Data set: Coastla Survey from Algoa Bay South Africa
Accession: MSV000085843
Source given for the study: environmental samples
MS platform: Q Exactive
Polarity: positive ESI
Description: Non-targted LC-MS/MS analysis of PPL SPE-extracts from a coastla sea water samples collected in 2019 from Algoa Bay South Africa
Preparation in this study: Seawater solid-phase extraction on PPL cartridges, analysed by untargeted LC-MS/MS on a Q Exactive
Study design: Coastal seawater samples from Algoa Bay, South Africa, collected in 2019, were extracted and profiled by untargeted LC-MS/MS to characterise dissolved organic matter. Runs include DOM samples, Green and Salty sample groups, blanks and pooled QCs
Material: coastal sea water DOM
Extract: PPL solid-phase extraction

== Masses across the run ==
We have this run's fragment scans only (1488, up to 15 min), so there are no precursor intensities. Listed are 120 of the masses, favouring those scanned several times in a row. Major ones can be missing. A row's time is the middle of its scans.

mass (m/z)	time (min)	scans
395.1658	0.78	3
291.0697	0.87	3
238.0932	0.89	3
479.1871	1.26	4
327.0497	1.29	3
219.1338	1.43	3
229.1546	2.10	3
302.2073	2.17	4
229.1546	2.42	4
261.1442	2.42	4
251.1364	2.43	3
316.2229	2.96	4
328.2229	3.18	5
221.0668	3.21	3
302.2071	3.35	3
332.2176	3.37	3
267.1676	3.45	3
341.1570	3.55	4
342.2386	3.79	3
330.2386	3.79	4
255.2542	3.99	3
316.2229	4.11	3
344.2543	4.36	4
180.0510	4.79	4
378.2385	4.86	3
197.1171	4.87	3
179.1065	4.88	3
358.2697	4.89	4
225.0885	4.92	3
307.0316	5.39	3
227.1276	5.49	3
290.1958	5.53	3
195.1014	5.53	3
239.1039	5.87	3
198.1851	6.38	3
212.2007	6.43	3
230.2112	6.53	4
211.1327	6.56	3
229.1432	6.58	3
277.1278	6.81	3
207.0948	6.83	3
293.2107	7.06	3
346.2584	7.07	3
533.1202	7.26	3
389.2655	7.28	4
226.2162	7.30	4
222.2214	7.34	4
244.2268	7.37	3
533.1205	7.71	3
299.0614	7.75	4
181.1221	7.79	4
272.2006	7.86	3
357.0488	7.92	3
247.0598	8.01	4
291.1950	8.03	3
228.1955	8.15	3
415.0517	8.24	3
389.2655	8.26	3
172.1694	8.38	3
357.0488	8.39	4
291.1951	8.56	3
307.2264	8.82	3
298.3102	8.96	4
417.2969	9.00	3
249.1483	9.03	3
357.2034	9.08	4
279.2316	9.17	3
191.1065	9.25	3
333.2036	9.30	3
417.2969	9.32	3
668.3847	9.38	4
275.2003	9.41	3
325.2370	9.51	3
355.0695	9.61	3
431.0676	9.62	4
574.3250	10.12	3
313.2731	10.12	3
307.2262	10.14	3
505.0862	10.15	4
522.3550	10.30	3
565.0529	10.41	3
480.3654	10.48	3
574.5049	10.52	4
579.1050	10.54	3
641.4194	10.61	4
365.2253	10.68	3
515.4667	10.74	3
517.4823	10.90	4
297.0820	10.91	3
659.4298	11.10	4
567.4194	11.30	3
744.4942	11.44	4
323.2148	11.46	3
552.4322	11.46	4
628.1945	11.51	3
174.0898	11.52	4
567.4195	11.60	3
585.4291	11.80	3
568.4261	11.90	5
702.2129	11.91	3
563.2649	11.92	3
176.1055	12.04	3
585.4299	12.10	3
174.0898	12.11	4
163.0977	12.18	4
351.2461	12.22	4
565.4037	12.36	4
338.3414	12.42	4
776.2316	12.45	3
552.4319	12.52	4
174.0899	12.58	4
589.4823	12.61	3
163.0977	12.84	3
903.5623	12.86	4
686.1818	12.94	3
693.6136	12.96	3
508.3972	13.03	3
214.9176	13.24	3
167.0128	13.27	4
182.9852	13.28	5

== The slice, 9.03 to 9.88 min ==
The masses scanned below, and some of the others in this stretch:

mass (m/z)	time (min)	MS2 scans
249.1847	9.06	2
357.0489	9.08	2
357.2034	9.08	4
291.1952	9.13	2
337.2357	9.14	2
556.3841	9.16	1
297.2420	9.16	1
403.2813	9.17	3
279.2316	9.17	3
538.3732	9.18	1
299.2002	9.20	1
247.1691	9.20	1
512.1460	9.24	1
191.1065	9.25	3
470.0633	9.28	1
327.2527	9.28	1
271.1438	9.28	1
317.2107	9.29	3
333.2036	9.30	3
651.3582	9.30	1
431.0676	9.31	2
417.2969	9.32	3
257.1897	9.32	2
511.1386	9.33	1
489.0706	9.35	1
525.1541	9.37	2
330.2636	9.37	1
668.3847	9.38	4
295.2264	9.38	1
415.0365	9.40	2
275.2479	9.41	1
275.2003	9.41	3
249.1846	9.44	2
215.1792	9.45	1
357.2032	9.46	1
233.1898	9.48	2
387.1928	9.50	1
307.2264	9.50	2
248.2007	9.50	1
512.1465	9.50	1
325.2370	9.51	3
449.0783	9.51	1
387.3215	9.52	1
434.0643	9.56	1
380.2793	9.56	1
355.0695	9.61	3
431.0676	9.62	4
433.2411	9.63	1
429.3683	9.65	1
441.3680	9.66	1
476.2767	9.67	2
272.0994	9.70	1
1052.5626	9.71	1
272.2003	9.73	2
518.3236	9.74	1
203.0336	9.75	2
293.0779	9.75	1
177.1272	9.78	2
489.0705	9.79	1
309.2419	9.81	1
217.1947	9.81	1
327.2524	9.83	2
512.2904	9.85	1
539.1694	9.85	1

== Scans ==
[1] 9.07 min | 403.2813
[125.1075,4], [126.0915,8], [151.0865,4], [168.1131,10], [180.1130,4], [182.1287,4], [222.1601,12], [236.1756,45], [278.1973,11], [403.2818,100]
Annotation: Fragments with one fitting formula: 168.1131 C8H14N3O+, 151.0865 C8H11N2O+, 126.0915 C7H12NO+, 125.1075 C7H13N2+. Tentative formulas, best first: C21H35N6O2+, score 0.16.

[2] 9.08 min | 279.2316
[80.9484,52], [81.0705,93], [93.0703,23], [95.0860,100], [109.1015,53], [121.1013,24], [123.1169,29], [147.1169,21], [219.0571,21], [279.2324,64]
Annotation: Fragments: 109.1015 C8H13+, 95.0860 C7H11+, 81.0705 C6H9+. Likely the lipid FA 18:3 (C18H30O2, [M+H]+).

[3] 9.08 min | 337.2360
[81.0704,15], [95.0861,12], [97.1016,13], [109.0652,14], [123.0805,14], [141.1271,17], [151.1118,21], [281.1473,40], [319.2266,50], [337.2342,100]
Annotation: Mass differences fit H2O to 319.2266. Fragments with one fitting formula: 151.1118 C10H15O+, 141.1271 C9H17O+, 123.0805 C8H11O+, 109.0652 C7H9O+, 81.0704 C6H9+.

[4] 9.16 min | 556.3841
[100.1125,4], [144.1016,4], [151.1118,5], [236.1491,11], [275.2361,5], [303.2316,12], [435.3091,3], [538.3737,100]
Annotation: Fragment formulas: 538.3737 C30H52NO7+, 303.2316 C20H31O2+, 236.1491 C10H22NO5+. Tentative composition C30H54NO8+.

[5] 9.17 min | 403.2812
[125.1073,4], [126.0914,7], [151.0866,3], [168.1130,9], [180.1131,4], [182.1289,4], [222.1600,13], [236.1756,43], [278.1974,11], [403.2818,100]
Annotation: Fragments with one fitting formula: 168.1130 C8H14N3O+, 151.0866 C8H11N2O+, 126.0914 C7H12NO+, 125.1073 C7H13N2+. Tentative formulas, best first: C21H35N6O2+, score 0.19.

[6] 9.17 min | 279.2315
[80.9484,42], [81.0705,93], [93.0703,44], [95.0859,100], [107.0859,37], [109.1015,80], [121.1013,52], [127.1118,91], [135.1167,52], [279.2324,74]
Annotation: Assigned product ions: 127.1118 C8H15O+, 95.0859 C7H11+, 81.0705 C6H9+. The ion is C18H31O2+. Likely class: Fatty Acyls.

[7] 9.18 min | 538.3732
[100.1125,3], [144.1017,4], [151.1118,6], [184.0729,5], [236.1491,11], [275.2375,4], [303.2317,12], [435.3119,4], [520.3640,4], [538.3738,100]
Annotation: Peaks explained: 303.2317 C20H31O2+, 236.1491 C10H22NO5+, 151.1118 C10H15O+, 144.1017 C7H14NO2+. Precursor ion composition C30H52NO7+; no structure assigned.

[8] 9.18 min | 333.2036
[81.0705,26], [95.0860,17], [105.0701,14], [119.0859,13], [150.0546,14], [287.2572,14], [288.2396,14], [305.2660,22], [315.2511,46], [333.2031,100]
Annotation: Tentative composition C18H30NaO4+. This ion alone may not settle the call.

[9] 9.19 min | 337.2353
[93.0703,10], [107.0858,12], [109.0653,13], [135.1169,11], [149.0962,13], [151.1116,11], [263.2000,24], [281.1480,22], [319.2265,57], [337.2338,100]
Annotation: Mass differences fit H2O to 319.2265. Tentative composition C18H34NaO4+. The call may need more than this one scan.

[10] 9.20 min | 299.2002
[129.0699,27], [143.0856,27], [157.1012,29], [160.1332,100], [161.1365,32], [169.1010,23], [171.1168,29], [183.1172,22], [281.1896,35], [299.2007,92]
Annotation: Mass differences fit H2O to 281.1896. Assigned ions: 281.1896 C20H25O+, 171.1168 C13H15+, 169.1010 C13H13+, 157.1012 C12H13+, 143.0856 C11H11+, 129.0699 C10H9+. The ion is C20H27O2+.

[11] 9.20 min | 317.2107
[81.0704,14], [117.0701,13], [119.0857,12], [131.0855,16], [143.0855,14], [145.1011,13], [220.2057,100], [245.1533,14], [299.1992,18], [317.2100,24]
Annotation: Peaks explained: 245.1533 C16H21O2+, 143.0855 C11H11+, 131.0855 C10H11+, 81.0704 C6H9+. The ion is C20H29O3+.

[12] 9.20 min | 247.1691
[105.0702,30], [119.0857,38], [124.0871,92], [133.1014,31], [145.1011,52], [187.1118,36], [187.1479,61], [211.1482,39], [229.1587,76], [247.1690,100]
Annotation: Mass differences fit H2O to 229.1587, 2 H2O to 211.1482, C2H4O2 to 187.1479. Peaks explained: 229.1587 C16H21O+, 187.1479 C14H19+. The ion is C16H23O2+.

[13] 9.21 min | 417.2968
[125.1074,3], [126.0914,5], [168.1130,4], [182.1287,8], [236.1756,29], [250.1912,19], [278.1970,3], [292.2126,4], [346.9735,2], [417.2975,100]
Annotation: Fragments with one fitting formula: 168.1130 C8H14N3O+, 126.0914 C7H12NO+, 125.1074 C7H13N2+. Tentative formulas, best first: C22H37N6O2+, score 0.12.

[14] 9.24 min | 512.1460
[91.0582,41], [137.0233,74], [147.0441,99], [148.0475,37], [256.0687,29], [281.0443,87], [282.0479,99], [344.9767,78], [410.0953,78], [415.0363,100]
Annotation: No annotation.

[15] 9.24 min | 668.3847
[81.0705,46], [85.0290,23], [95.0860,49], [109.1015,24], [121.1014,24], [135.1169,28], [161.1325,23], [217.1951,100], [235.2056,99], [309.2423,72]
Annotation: Assigned ions: 309.2423 C19H33O3+, 235.2056 C16H27O+, 217.1951 C16H25+, 95.0860 C7H11+. Tentative composition C31H58NO14+.

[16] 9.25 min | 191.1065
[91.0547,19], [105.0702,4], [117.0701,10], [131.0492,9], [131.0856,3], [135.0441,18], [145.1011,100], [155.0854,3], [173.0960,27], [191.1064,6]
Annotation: The precursor loses H2O (water) to 173.0960, CH2O2 (formic acid (or H2O + CO)) to 145.1011, C4H8 (butene) to 135.0441. Diagnostic: 91.0547 benzyl/tropylium. Level 2: Butylphthalide | C12H14O2 | [M+H]+ | CCCCC1OC(=O)c2ccccc21 No standard was run, so an isomer is possible. Compound class: Benzofurans.

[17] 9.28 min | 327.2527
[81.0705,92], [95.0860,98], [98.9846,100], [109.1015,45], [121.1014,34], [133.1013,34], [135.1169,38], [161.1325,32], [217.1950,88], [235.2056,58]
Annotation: Fragments: 95.0860 C7H11+, 81.0705 C6H9+. The ion is C19H35O4+.

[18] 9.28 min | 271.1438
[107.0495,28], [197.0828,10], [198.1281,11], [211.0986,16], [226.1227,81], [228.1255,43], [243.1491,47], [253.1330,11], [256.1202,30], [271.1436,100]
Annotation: Fragments: 243.1491 C15H19N2O+, 226.1227 C15H16NO+. Ion C16H19N2O2+, likely [M+H]+ of C16H18N2O2; structure open.

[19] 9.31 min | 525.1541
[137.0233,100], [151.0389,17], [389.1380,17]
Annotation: Assigned product ions: 389.1380 C24H21O5+, 151.0389 C8H7O3+, 137.0233 C7H5O3+. Ion C31H25O8+, likely [M+H]+ of C31H24O8; structure open.
Structure candidates for C31H24O8 [M+H]+, most likely first:
  0.12 COc1ccc(C(=O)C=Cc2ccc3c(c2)C(C(=O)c2ccc(O)cc2O)C(c2ccc(O)cc2)O3)c(O)c1 (in silico)
  0.88 other

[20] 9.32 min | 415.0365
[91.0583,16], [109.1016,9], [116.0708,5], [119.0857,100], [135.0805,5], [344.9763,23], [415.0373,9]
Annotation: Fragments with one fitting formula: 119.0857 C9H11+, 109.1016 C8H13+. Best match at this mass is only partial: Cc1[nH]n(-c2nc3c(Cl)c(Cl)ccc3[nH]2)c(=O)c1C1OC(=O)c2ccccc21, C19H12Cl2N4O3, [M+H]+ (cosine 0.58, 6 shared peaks).

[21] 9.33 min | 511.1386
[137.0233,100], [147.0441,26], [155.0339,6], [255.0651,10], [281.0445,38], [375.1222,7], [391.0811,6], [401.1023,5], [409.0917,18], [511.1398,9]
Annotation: Ion C30H23O8+, likely [M+H]+ of C30H22O8; structure open.
Structure candidates for C30H22O8 [M+H]+, most likely first:
  0.26 O=C(C=Cc1ccc(O)c(-c2cc(C(=O)C=Cc3ccc(O)cc3)c(O)cc2O)c1)c1ccc(O)cc1O
  0.09 O=C1CC(c2ccc(O)c(-c3c(O)ccc4c3OC(c3ccc(O)cc3)CC4=O)c2)Oc2cc(O)ccc21
  0.07 O=C1CC(c2ccc(O)cc2)Oc2cc3c(cc21)C(C(=O)c1ccc(O)cc1O)C(c1ccc(O)cc1)O3
  0.06 O=C1CC(c2ccc(O)cc2)Oc2c1ccc1c2C(C(=O)c2ccc(O)cc2O)C(c2ccc(O)cc2)O1
  0.52 other

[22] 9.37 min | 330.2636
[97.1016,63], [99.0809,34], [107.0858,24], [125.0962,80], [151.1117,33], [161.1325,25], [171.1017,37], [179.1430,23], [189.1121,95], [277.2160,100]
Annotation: The ion is C18H36NO4+.

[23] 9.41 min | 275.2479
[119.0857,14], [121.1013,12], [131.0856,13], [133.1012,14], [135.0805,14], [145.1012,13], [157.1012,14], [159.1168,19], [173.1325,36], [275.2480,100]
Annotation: Assigned ions: 173.1325 C13H17+, 159.1168 C12H15+, 133.1012 C10H13+. Tentative composition C18H31N2+.

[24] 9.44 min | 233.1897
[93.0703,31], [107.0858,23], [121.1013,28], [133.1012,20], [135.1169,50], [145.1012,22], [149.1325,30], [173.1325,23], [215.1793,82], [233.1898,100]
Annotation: Peaks explained: 215.1793 C16H23+, 149.1325 C11H17+, 135.1169 C10H15+, 93.0703 C7H9+. The ion is C16H25O+.

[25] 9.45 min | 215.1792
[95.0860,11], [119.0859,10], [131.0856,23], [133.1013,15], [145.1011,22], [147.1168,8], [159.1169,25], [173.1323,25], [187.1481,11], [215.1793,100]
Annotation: Peaks explained: 173.1323 C13H17+, 159.1169 C12H15+, 145.1011 C11H13+, 133.1013 C10H13+, 131.0856 C10H11+, 95.0860 C7H11+. The ion is C16H23+.

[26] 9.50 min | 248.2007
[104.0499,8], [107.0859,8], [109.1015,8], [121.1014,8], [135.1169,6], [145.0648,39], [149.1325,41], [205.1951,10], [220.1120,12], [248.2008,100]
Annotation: Mass differences fit HNCO to 205.1951. Fragment formulas: 205.1951 C15H25+, 149.1325 C11H17+, 121.1014 C9H13+, 104.0499 C7H6N+. Ion C16H26NO+, likely [M+H]+ of C16H25NO; structure open. Likely class: Prenol lipids.

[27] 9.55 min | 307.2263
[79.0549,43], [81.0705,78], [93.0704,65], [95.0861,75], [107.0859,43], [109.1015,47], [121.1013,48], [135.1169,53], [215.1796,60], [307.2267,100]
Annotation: Assigned product ions: 215.1796 C16H23+, 95.0861 C7H11+, 93.0704 C7H9+, 81.0705 C6H9+. Tentatively the lipid MG 16:3 (C19H32O4, [M+H-H2O]+).

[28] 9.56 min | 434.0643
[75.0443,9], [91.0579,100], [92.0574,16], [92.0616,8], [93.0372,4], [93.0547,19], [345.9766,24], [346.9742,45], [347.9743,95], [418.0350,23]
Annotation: Fragments with one fitting formula: 93.0547 C3H9O3+, 75.0443 C3H7O2+.

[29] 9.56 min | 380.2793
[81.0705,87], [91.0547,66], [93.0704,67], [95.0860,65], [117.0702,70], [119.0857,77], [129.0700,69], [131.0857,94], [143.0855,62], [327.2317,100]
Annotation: Assigned ions: 327.2317 C22H31O2+, 131.0857 C10H11+, 129.0700 C10H9+, 119.0857 C9H11+, 117.0702 C9H9+, 81.0705 C6H9+. Ion C22H38NO4+, likely [M+NH4]+ of C22H34O4; structure open.

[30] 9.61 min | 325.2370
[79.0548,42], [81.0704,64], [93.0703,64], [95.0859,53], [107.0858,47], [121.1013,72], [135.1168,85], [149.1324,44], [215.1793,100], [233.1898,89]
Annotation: Elutes with scan 27, and the two masses fit one molecule, C19H32O4, as [M+H-H2O]+ there and [M+H]+ here. The ion is then C19H33O4+.

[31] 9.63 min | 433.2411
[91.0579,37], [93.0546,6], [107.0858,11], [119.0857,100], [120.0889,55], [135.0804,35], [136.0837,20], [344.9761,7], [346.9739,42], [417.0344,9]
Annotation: Fragments with one fitting formula: 135.0804 C9H11O+, 119.0857 C9H11+, 107.0858 C8H11+, 93.0546 C3H9O3+.

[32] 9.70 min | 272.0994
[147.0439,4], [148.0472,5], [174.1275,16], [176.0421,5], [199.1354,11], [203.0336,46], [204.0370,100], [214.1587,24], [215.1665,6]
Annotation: Mass differences fit C5H8 to 204.0370.

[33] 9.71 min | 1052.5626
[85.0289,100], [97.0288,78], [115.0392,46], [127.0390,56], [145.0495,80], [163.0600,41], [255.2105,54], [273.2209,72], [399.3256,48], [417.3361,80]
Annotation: Fragment formulas: 417.3361 C27H45O3+, 145.0495 C6H9O4+, 85.0289 C4H5O2+. Ion C50H86NO22+, likely [M+NH4]+ of C50H82O22; structure open. Likely class: Steroids and steroid derivatives.

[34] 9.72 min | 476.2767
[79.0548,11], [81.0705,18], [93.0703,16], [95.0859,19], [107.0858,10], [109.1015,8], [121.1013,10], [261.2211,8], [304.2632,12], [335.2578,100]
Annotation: Assigned product ions: 335.2578 C21H35O3+, 95.0859 C7H11+. Lipid: LPE 18:3 (C23H42NO7P, [M+H]+).

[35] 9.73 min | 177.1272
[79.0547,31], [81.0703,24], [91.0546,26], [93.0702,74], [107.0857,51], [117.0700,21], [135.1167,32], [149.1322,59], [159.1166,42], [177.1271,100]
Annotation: Assigned ions: 159.1166 C12H15+, 149.1322 C11H17+, 135.1167 C10H15+, 107.0857 C8H11+, 93.0702 C7H9+, 79.0547 C6H7+. The ion is C12H17O+.

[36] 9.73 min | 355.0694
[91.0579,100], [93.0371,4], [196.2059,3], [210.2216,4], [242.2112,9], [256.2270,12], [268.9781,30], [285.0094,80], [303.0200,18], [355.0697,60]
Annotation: Reads as siloxane background ion.

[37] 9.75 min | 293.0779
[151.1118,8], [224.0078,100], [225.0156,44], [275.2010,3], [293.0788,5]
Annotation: Mass differences fit C5H8 to 225.0156. Likely Imperatorin, CC(C)=CCOc1c2occc2cc2ccc(=O)oc12 (C16H14O4, [M+Na]+). Likely class: Coumarins and derivatives.
Structure candidates for C16H14O4 [M+Na]+, most likely first:
  0.75 Imperatorin, CC(C)=CCOc1c2occc2cc2ccc(=O)oc12
  0.11 isoimperatorin, CC(C)=CCOc1c2ccoc2cc2oc(=O)ccc12
  0.04 Heratomin, CC(C)=CCOc1cc2ccc(=O)oc2c2ccoc12
  0.10 other

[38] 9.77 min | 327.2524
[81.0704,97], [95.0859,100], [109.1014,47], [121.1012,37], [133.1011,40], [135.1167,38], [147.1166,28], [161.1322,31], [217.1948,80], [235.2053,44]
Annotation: Tentatively the lipid MG 16:2 (C19H34O4, [M+H]+).

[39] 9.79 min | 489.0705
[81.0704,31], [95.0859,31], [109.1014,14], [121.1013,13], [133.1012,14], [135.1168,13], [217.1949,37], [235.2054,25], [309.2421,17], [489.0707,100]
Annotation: Fragments with one fitting formula: 135.1168 C10H15+, 133.1012 C10H13+, 109.1014 C8H13+, 95.0859 C7H11+, 81.0704 C6H9+.

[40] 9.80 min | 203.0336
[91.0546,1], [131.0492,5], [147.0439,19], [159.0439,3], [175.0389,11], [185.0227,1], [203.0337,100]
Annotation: Assigned product ions: 175.0389 C10H7O3+, 159.0439 C10H7O2+, 147.0439 C9H7O2+, 131.0492 C9H7O+. The ion is C11H7O4+. Likely class: Coumarins and derivatives.

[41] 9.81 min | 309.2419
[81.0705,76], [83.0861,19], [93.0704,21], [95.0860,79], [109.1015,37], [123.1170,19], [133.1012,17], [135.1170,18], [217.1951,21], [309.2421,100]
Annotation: Comes out with scan 38, and together they fit one molecule, C19H34O4, as [M+H]+ there and [M+H-H2O]+ here. That would make the ion C19H33O3+.

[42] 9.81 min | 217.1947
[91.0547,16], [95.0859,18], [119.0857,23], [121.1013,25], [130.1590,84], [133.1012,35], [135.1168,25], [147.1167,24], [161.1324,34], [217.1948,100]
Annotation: Mass differences fit C4H8 to 161.1324. Assigned ions: 161.1324 C12H17+, 135.1168 C10H15+, 133.1012 C10H13+, 121.1013 C9H13+. The ion is C16H25+.

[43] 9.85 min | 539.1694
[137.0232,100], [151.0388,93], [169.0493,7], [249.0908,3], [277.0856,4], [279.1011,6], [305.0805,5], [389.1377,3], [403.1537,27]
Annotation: Peaks explained: 403.1537 C25H23O5+, 151.0388 C8H7O3+, 137.0232 C7H5O3+. The ion is C32H27O8+.

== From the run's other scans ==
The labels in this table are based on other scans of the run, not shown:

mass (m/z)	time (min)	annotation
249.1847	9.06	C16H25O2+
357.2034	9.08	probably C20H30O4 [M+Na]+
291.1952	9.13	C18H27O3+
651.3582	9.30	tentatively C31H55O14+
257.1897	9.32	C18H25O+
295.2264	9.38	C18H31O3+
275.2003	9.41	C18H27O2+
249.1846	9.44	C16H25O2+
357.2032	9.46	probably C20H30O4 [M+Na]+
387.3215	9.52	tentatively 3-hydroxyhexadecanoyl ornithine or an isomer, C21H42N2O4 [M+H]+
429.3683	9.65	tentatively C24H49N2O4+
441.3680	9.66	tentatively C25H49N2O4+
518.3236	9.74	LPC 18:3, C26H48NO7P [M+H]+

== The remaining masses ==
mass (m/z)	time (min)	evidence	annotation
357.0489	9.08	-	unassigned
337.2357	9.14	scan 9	tentatively C18H34NaO4+
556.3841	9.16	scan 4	tentatively C30H54NO8+
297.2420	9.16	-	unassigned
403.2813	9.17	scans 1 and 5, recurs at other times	unassigned (perhaps background, or a peak's tail)
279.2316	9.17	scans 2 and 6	likely FA 18:3, C18H30O2 [M+H]+
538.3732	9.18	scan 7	C30H52NO7+
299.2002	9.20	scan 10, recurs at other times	C20H27O2+ (perhaps background, or a peak's tail)
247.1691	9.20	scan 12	C16H23O2+
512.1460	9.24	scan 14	unassigned
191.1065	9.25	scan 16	putatively Butylphthalide, C12H14O2 [M+H]+
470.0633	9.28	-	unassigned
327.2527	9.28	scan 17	C19H35O4+
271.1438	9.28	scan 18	probably C16H18N2O2 [M+H]+
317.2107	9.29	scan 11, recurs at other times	C20H29O3+ (perhaps background, or a peak's tail)
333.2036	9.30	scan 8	tentatively C18H30NaO4+
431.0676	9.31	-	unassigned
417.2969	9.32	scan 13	unassigned
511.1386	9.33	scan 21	probably C30H22O8 [M+H]+
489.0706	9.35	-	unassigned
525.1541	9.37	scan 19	probably C31H24O8 [M+H]+
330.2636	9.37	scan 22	C18H36NO4+
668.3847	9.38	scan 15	tentatively C31H58NO14+
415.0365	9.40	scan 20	unassigned
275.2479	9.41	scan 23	tentatively C18H31N2+
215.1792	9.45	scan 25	C16H23+
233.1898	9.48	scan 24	C16H25O+
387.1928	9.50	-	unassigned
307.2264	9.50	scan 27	tentatively MG 16:3, C19H32O4 [M+H-H2O]+
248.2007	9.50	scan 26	probably C16H25NO [M+H]+
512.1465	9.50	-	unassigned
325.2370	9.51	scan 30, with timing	probably [M+H]+ of the molecule that gives 307.2264 (tentatively MG 16:3)
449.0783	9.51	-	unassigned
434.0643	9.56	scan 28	unassigned
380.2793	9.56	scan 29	probably C22H34O4 [M+NH4]+
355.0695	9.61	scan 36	probably a siloxane background ion
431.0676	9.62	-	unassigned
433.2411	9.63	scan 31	unassigned
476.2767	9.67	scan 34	LPE 18:3, C23H42NO7P [M+H]+
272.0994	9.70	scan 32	unassigned
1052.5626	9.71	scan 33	probably C50H82O22 [M+NH4]+
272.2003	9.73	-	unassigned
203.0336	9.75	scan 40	C11H7O4+
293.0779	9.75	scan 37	likely Imperatorin, C16H14O4 [M+Na]+
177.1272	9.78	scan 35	C12H17O+
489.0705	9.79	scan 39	unassigned
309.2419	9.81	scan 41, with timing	probably [M+H-H2O]+ of the molecule that gives 327.2524 (tentatively MG 16:2)
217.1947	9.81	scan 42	C16H25+
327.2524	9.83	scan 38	tentatively MG 16:2, C19H34O4 [M+H]+
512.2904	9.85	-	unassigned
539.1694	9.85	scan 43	C32H27O8+

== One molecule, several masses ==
- At 9.50 min, 2 masses probably come from one molecule, tentatively MG 16:3 (C19H32O4): 307.2264 [M+H-H2O]+ and 325.2370 [M+H]+.
- At 9.83 min, 2 masses probably come from one molecule, tentatively MG 16:2 (C19H34O4): 327.2524 [M+H]+ and 309.2419 [M+H-H2O]+.